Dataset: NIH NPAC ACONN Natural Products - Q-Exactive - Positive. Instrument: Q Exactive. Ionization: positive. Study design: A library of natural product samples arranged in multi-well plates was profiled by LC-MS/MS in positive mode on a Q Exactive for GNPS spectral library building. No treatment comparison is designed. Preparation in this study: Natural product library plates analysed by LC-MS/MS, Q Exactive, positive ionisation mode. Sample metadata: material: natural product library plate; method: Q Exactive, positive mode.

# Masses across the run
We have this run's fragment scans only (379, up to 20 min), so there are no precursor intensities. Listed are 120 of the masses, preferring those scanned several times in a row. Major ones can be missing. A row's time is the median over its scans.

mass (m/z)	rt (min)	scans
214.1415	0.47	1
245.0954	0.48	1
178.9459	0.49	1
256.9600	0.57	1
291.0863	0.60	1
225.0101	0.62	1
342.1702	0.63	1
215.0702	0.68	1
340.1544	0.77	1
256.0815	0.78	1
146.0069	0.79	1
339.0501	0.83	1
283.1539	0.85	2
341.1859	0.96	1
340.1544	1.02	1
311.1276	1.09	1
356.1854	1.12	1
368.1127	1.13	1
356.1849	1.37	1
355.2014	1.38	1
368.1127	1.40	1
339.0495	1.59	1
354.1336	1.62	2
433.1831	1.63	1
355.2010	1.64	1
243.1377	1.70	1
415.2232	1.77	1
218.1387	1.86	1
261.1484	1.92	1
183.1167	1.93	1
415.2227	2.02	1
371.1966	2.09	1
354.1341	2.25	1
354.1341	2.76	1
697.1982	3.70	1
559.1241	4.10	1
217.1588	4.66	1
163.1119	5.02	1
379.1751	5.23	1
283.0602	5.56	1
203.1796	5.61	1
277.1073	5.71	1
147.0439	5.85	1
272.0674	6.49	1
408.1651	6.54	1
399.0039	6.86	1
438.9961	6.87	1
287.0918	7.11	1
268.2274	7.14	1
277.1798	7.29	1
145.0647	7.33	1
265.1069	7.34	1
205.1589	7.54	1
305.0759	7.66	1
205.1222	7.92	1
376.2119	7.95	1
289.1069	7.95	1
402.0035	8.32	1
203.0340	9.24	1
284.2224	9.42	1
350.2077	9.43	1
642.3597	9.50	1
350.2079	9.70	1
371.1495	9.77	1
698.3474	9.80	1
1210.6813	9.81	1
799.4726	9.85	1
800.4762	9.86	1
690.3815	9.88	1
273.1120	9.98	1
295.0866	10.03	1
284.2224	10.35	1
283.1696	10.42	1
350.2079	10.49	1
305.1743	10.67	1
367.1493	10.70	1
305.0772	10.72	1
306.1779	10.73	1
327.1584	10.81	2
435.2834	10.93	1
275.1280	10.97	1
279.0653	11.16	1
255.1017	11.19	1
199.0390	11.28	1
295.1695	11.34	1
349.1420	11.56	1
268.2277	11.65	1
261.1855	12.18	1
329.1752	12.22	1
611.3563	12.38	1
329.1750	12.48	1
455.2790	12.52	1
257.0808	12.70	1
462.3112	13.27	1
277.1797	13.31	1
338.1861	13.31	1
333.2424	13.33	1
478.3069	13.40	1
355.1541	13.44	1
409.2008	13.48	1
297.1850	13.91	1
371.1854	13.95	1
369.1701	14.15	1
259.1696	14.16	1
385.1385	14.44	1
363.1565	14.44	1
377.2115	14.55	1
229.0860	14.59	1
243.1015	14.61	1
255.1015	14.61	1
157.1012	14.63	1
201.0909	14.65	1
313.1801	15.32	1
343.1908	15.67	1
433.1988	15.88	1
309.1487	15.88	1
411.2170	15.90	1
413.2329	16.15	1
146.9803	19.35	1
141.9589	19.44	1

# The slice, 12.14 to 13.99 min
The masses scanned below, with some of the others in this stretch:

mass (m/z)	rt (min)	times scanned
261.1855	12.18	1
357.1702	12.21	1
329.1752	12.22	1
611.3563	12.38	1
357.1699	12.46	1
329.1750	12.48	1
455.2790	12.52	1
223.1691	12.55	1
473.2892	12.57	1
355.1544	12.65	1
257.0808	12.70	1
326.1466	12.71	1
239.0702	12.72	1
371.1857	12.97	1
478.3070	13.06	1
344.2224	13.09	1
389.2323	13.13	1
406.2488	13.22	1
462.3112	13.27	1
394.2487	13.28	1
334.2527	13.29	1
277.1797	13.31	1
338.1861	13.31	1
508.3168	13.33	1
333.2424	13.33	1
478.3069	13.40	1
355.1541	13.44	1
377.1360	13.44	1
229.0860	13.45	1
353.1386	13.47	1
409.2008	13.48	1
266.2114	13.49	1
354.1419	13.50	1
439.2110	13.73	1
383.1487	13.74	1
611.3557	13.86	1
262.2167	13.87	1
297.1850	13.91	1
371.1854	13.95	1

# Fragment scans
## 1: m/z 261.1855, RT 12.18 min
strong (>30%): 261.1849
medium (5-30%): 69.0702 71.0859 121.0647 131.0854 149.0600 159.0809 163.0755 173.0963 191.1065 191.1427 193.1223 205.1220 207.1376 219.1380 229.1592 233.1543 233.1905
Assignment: Tentative composition C17H25O2+.
Assigned peaks:
261.1849 = precursor
233.1905 = C16H25O+ (loss of CO)
233.1543 = C15H21O2+ (loss of C2H4)
229.1592 = C16H21O+ (loss of CH4O)
219.1380 = C14H19O2+ (loss of C3H6)
207.1376 = C13H19O2+ (loss of C4H6)
205.1220 = C13H17O2+ (loss of C4H8)
193.1223 = C12H17O2+ (loss of C5H8)
191.1427 = C13H19O+ (loss of C4H6O)
191.1065 = C12H15O2+ (loss of C5H10)
173.0963 = C12H13O+ (loss of C5H12O)
163.0755 = C10H11O2+ (loss of C7H14)
159.0809 = C11H11O+
149.0600 = C9H9O2+
131.0854 = C10H11+
121.0647 = C8H9O+
71.0859 = C5H11+
69.0702 = C5H9+

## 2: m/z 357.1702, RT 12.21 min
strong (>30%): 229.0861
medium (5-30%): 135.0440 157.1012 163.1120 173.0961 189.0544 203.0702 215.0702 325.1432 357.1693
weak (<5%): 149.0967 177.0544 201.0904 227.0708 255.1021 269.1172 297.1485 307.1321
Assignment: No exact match. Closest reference: a known compound, C=CC(C)(CC1CC(C)C(=O)O1)c1c(O)c2c(C)cccc2oc1=O ([M+H]+ 343.1540), shifted by +14.0157 (+CH2). Formula C21H24O5, [M+H]+. Treat the relationship as a lead only.
Assigned peaks:
357.1693 = precursor
325.1432 = C20H21O4+ (loss of CH4O)
297.1485 = C19H21O3+ (loss of C2H4O2)
269.1172 = C17H17O3+ (loss of C4H8O2)
255.1021 = C16H15O3+
229.0861 = C14H13O3+
227.0708 = C14H11O3+
215.0702 = C13H11O3+
203.0702 = C12H11O3+
201.0904 = C13H13O2+
189.0544 = C11H9O3+
177.0544 = C10H9O3+
173.0961 = C12H13O+
163.1120 = C11H15O+
157.1012 = C12H13+
149.0967 = C10H13O+
135.0440 = C8H7O2+

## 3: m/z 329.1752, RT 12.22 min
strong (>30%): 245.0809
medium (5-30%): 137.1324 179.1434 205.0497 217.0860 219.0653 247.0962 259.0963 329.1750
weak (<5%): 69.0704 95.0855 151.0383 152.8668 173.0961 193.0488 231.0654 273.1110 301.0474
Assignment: The ion is C20H25O4+. Likely class: Coumarins and derivatives.
Assigned peaks:
329.1750 = precursor
259.0963 = C15H15O4+ (loss of C5H10)
247.0962 = C14H15O4+ (loss of C6H10)
245.0809 = C14H13O4+ (loss of C6H12)
231.0654 = C13H11O4+ (loss of C7H14)
219.0653 = C12H11O4+
217.0860 = C13H13O3+
205.0497 = C11H9O4+
179.1434 = C12H19O+
173.0961 = C12H13O+
137.1324 = C10H17+
95.0855 = C7H11+

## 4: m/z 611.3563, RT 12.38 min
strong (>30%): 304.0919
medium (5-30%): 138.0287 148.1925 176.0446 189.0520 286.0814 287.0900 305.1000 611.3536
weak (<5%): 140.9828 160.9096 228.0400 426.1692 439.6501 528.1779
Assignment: Tentative composition C34H52NaO8+.
Assigned peaks:
611.3536 = precursor
305.1000 = C14H18NaO6+
304.0919 = C14H17NaO6+•
287.0900 = C14H16NaO5+
189.0520 = C9H10NaO3+

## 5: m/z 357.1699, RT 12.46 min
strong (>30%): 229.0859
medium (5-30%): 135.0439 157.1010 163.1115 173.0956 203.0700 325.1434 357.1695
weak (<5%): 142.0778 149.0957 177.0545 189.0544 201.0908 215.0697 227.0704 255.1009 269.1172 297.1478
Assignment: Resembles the [M+H]+ spectrum of a known compound (C=CC(C)(CC1CC(C)C(=O)O1)c1c(O)c2c(C)cccc2oc1=O, m/z 343.1540); the precursor differs by +CH2. That gives C21H24O5 ([M+H]+). The formula is firmer than the structure.
Assigned peaks:
357.1695 = precursor
325.1434 = C20H21O4+ (loss of CH4O)
297.1478 = C19H21O3+ (loss of C2H4O2)
269.1172 = C17H17O3+ (loss of C4H8O2)
255.1009 = C16H15O3+
229.0859 = C14H13O3+
227.0704 = C14H11O3+
215.0697 = C13H11O3+
203.0700 = C12H11O3+
201.0908 = C13H13O2+
189.0544 = C11H9O3+
177.0545 = C10H9O3+
173.0956 = C12H13O+
163.1115 = C11H15O+
157.1010 = C12H13+
149.0957 = C10H13O+
135.0439 = C8H7O2+

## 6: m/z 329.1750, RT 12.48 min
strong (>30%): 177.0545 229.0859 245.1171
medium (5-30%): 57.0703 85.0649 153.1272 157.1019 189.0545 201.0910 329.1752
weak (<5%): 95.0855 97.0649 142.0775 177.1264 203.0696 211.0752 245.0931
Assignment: The ion is C20H25O4+. Likely class: Coumarins and derivatives.
Assigned peaks:
329.1752 = precursor
245.1171 = C15H17O3+ (loss of C5H8O)
229.0859 = C14H13O3+
203.0696 = C12H11O3+
201.0910 = C13H13O2+
189.0545 = C11H9O3+
177.0545 = C10H9O3+
157.1019 = C12H13+
153.1272 = C10H17O+
85.0649 = C5H9O+
57.0703 = C4H9+

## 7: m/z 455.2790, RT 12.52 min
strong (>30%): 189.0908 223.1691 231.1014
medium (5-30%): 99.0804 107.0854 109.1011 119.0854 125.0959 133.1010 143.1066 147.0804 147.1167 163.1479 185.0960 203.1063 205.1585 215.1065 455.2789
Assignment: The ion is C28H39O5+.
Assigned peaks:
455.2789 = precursor
231.1014 = C14H15O3+
223.1691 = C14H23O2+
215.1065 = C14H15O2+
205.1585 = C14H21O+
203.1063 = C13H15O2+
189.0908 = C12H13O2+
185.0960 = C13H13O+
163.1479 = C12H19+
147.1167 = C11H15+
147.0804 = C10H11O+
143.1066 = C8H15O2+
133.1010 = C10H13+
125.0959 = C8H13O+
119.0854 = C9H11+
109.1011 = C8H13+
107.0854 = C8H11+
99.0804 = C6H11O+

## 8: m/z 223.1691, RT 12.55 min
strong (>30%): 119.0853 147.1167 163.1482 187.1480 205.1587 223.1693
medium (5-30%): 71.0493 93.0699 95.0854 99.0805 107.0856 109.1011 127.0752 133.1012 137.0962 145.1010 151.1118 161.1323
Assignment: The ion is C14H23O2+.
Assigned peaks:
223.1693 = precursor
205.1587 = C14H21O+ (loss of H2O)
187.1480 = C14H19+ (loss of 2 H2O)
163.1482 = C12H19+ (loss of C2H4O2)
161.1323 = C12H17+ (loss of C2H6O2)
151.1118 = C10H15O+ (loss of C4H8O)
147.1167 = C11H15+ (loss of C3H8O2)
145.1010 = C11H13+
137.0962 = C9H13O+ (loss of C5H10O)
133.1012 = C10H13+ (loss of C4H10O2)
127.0752 = C7H11O2+ (loss of C7H12)
119.0853 = C9H11+
109.1011 = C8H13+
107.0856 = C8H11+
99.0805 = C6H11O+
95.0854 = C7H11+
93.0699 = C7H9+
71.0493 = C4H7O+

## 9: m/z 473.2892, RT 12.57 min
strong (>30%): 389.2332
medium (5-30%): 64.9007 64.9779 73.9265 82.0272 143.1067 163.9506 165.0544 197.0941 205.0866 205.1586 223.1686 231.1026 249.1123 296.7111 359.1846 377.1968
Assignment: Likely formula C28H40O6 ([M+H]+, ion C28H41O6+).
Assigned peaks:
389.2332 = C23H33O5+ (loss of C5H8O)
377.1968 = C21H29O6+ (loss of C7H12)
359.1846 = C21H27O5+
249.1123 = C14H17O4+
223.1686 = C14H23O2+
205.1586 = C14H21O+
205.0866 = C12H13O3+
165.0544 = C9H9O3+
143.1067 = C8H15O2+

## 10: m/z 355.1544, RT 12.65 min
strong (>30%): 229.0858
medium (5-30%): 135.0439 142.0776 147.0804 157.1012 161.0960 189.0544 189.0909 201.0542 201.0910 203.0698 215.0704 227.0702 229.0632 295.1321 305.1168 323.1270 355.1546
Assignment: The ion is C21H23O5+. Likely class: Coumarins and derivatives.
Assigned peaks:
355.1546 = precursor
323.1270 = C20H19O4+ (loss of CH4O)
305.1168 = C20H17O3+
295.1321 = C19H19O3+ (loss of C2H4O2)
229.0858 = C14H13O3+
227.0702 = C14H11O3+
215.0704 = C13H11O3+
203.0698 = C12H11O3+
201.0910 = C13H13O2+
201.0542 = C12H9O3+
189.0909 = C12H13O2+
189.0544 = C11H9O3+
161.0960 = C11H13O+
157.1012 = C12H13+
147.0804 = C10H11O+
142.0776 = C11H10+•
135.0439 = C8H7O2+

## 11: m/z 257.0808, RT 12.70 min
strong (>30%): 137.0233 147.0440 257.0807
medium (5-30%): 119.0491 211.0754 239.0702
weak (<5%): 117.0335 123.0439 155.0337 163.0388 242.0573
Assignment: [M+H]+ of isoliquiritigenin (C15H12O4); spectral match. c1cc(C=CC(=O)c2ccc(O)cc2O)ccc1O Could also be Liquiritigenin (O=C1CC(c2ccc(O)cc2)Oc2cc(O)ccc21). Compound class: Phenylpropanoids and polyketides > Linear 1,3-diarylpropanoids.
Assigned peaks:
257.0807 = precursor
239.0702 = C15H11O3+ (loss of H2O)
211.0754 = C14H11O2+ (loss of CH2O2)
163.0388 = C9H7O3+ (loss of C6H6O)
155.0337 = C7H7O4+
147.0440 = C9H7O2+
137.0233 = C7H5O3+
123.0439 = C7H7O2+
119.0491 = C8H7O+
117.0335 = C8H5O+

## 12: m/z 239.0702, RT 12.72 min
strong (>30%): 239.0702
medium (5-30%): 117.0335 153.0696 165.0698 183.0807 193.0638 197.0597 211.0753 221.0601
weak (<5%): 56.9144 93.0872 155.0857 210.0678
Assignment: The ion is C15H11O3+.
Assigned peaks:
239.0702 = precursor
221.0601 = C15H9O2+ (loss of H2O)
211.0753 = C14H11O2+ (loss of CO)
210.0678 = C14H10O2+•
197.0597 = C13H9O2+ (loss of C2H2O)
193.0638 = C14H9O+ (loss of CH2O2)
183.0807 = C13H11O+ (loss of C2O2)
165.0698 = C13H9+ (loss of C2H2O3)
155.0857 = C12H11+ (loss of C3O3)
153.0696 = C12H9+ (loss of C3H2O3)
117.0335 = C8H5O+

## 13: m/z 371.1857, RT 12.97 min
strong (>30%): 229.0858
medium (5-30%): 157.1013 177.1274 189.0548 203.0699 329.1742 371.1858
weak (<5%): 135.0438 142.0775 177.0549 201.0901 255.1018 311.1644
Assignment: Likely formula C22H26O5 ([M+H]+, ion C22H27O5+).
Assigned peaks:
371.1858 = precursor
329.1742 = C20H25O4+ (loss of C2H2O)
229.0858 = C14H13O3+
203.0699 = C12H11O3+
201.0901 = C13H13O2+
189.0548 = C11H9O3+
177.1274 = C12H17O+
157.1013 = C12H13+

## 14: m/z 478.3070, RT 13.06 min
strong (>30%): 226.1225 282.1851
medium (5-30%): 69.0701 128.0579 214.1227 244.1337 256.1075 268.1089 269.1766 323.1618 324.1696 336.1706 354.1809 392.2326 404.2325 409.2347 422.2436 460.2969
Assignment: Likely formula C29H39N3O3 ([M+H]+, ion C29H40N3O3+).
Assigned peaks:
460.2969 = C29H38N3O2+ (loss of H2O)
422.2436 = C25H32N3O3+ (loss of C4H8)
404.2325 = C25H30N3O2+ (loss of C4H10O)
392.2326 = C24H30N3O2+ (loss of C5H10O)
354.1809 = C20H24N3O3+
336.1706 = C20H22N3O2+
324.1696 = C19H22N3O2+
282.1851 = C19H24NO+
256.1075 = C14H14N3O2+
244.1337 = C15H18NO2+
226.1225 = C15H16NO+
214.1227 = C14H16NO+
69.0701 = C5H9+
Possible structures for C29H39N3O3 [M+H]+ (probability):
0.07 C=CC(C)(C)c1[nH]c2c(CC=C(C)C)c(CC=C(C)C)ccc2c1C(O)C1NC(=O)C(C)NC1=O
0.04 29-hydroxyechinulin, C=CC(C)(C)c1[nH]c2c(CC=C(C)CO)cc(CC=C(C)C)cc2c1CC1NC(=O)C(C)NC1=O
0.89 none of these

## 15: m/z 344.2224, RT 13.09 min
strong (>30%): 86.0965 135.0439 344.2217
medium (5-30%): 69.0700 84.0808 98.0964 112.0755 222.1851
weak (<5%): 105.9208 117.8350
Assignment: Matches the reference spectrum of Piperolein B. Formula C21H29NO3, ion [M+H]+, structure O=C(CCCCCCC=Cc1ccc2c(c1)OCO2)N1CCCCC1. Class: Organoheterocyclic compounds / Benzodioxoles.
Assigned peaks:
344.2217 = precursor
222.1851 = C14H24NO+ from *C=CCCCCCCC(=O)N1CCCCC1
135.0439 = C8H7O2+
112.0755 = C6H10NO+ from *C(=O)N1CCCCC1
98.0964 = C6H12N+
86.0965 = C5H12N+ from *N1CCCCC1
84.0808 = C5H10N+ tetrahydropyridinium (piperidine type)
69.0700 = C5H9+

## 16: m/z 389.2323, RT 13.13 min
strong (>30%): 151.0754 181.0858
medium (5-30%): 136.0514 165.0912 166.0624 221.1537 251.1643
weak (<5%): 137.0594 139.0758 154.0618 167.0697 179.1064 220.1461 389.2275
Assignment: The ion is C23H33O5+.
Assigned peaks:
389.2275 = precursor
251.1643 = C15H23O3+
221.1537 = C14H21O2+
181.0858 = C10H13O3+
167.0697 = C9H11O3+
165.0912 = C10H13O2+
151.0754 = C9H11O2+

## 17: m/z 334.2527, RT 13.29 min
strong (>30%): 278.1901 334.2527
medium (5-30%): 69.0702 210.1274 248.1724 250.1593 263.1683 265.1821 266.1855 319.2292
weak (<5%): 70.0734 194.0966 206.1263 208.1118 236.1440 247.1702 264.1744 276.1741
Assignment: Likely formula C24H31N ([M+H]+, ion C24H32N+).
Assigned peaks:
334.2527 = precursor
319.2292 = C23H29N+•
278.1901 = C20H24N+ (loss of C4H8)
276.1741 = C20H22N+ (loss of C4H10)
265.1821 = C19H23N+•
250.1593 = C18H20N+ (loss of C6H12)
236.1440 = C17H18N+ (loss of C7H14)
210.1274 = C15H16N+
208.1118 = C15H14N+
194.0966 = C14H12N+
69.0702 = C5H9+

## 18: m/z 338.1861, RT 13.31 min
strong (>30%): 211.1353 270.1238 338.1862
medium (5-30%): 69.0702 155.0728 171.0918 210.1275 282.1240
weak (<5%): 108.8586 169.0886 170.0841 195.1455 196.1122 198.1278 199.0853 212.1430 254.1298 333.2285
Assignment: Likely formula C20H23N3O2 ([M+H]+, ion C20H24N3O2+).
Assigned peaks:
338.1862 = precursor
282.1240 = C16H16N3O2+ (loss of C4H8)
270.1238 = C15H16N3O2+ (loss of C5H8)
212.1430 = C15H18N+
211.1353 = C15H17N+•
210.1275 = C15H16N+
171.0918 = C11H11N2+
155.0728 = C11H9N+•
69.0702 = C5H9+

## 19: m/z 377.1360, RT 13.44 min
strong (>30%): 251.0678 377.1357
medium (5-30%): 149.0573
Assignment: Tentative composition C21H22NaO5+.
Assigned peaks:
377.1357 = precursor
251.0678 = C14H12NaO3+
149.0573 = C7H10NaO2+

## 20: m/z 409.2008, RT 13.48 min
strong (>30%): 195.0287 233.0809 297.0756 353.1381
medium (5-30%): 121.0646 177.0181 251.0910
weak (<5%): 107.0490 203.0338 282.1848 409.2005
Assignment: Likely 6,8-Diprenylnaringenin, CC(C)=CCc1c(O)c(CC=C(C)C)c2c(c1O)C(=O)CC(c1ccc(O)cc1)O2 (C25H28O5, [M+H]+). Likely class: Flavonoids.
Assigned peaks:
409.2005 = precursor
353.1381 = C21H21O5+ (loss of C4H8)
297.0756 = C17H13O5+
251.0910 = C13H15O5+
233.0809 = C13H13O4+
195.0287 = C9H7O5+
177.0181 = C9H5O4+
121.0646 = C8H9O+
107.0490 = C7H7O+ hydroxybenzyl
Possible structures for C25H28O5 [M+H]+ (probability):
0.72 6,8-Diprenylnaringenin, CC(C)=CCc1c(O)c(CC=C(C)C)c2c(c1O)C(=O)CC(c1ccc(O)cc1)O2
0.06 CC(C)=CCc1c(O)c(CC=C(C)C)c2c(c1O)C(=O)C(c1ccc(O)cc1)CO2
0.22 none of these

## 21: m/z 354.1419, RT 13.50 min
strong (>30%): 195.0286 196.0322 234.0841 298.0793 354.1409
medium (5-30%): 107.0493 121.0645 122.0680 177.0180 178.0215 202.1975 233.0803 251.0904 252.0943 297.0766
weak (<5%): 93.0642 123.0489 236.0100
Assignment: The ion is C21H21O5+. What was isolated is the M+1 isotope of that ion.

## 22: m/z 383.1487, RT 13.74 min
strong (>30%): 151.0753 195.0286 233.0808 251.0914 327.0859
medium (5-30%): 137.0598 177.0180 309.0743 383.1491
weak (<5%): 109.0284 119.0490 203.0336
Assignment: Tentative composition C22H23O6+.
Assigned peaks:
383.1491 = precursor
327.0859 = C18H15O6+ (loss of C4H8)
309.0743 = C18H13O5+ (loss of C4H10O)
251.0914 = C13H15O5+
233.0808 = C13H13O4+
203.0336 = C11H7O4+
195.0286 = C9H7O5+
177.0180 = C9H5O4+
151.0753 = C9H11O2+
137.0598 = C8H9O2+

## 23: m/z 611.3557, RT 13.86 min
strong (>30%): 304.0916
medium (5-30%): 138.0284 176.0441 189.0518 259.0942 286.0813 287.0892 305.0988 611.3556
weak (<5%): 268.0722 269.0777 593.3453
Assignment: Tentative composition C34H52NaO8+.
Assigned peaks:
611.3556 = precursor
305.0988 = C14H18NaO6+
304.0916 = C14H17NaO6+•
287.0892 = C14H16NaO5+
259.0942 = C13H16NaO4+
189.0518 = C9H10NaO3+

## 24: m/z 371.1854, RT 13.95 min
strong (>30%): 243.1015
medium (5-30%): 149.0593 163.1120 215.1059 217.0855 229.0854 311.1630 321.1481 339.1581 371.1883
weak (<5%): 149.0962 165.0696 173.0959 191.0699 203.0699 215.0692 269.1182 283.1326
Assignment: Likely formula C22H26O5 ([M+H]+, ion C22H27O5+).
Assigned peaks:
371.1883 = precursor
339.1581 = C21H23O4+ (loss of CH4O)
321.1481 = C21H21O3+
311.1630 = C20H23O3+ (loss of C2H4O2)
243.1015 = C15H15O3+
229.0854 = C14H13O3+
217.0855 = C13H13O3+
215.1059 = C14H15O2+
173.0959 = C12H13O+
163.1120 = C11H15O+
149.0593 = C9H9O2+

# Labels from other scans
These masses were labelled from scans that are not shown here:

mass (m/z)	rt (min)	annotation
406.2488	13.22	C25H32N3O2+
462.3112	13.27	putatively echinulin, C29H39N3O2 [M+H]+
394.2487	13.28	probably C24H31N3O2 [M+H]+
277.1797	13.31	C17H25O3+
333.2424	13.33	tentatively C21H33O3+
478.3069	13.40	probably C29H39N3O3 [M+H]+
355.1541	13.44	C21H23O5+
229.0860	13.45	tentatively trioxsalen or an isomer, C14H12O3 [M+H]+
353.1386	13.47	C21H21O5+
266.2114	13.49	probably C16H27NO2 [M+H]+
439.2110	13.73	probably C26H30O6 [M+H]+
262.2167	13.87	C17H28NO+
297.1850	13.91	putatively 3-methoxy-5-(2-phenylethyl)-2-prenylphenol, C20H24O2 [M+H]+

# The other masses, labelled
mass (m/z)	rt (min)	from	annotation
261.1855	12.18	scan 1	tentatively C17H25O2+
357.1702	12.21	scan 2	probably C21H24O5 [M+H]+
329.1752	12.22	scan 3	C20H25O4+
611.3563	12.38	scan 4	tentatively C34H52NaO8+
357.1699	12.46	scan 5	probably C21H24O5 [M+H]+
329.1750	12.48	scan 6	C20H25O4+
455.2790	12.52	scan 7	C28H39O5+
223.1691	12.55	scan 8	C14H23O2+
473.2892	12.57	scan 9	probably C28H40O6 [M+H]+
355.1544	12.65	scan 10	C21H23O5+
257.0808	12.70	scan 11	putatively isoliquiritigenin or an isomer, C15H12O4 [M+H]+
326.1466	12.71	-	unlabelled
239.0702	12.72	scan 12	C15H11O3+
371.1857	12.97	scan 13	probably C22H26O5 [M+H]+
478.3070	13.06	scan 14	probably C29H39N3O3 [M+H]+
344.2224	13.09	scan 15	putatively Piperolein B, C21H29NO3 [M+H]+
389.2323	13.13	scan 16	C23H33O5+
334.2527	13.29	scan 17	probably C24H31N [M+H]+
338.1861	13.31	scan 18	probably C20H23N3O2 [M+H]+
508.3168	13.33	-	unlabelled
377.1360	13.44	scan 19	tentatively C21H22NaO5+
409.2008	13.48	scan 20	likely 6,8-Diprenylnaringenin, C25H28O5 [M+H]+
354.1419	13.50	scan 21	perhaps an isotope peak of C21H21O5+
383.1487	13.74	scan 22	tentatively C22H23O6+
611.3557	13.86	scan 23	tentatively C34H52NaO8+
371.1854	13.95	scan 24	probably C22H26O5 [M+H]+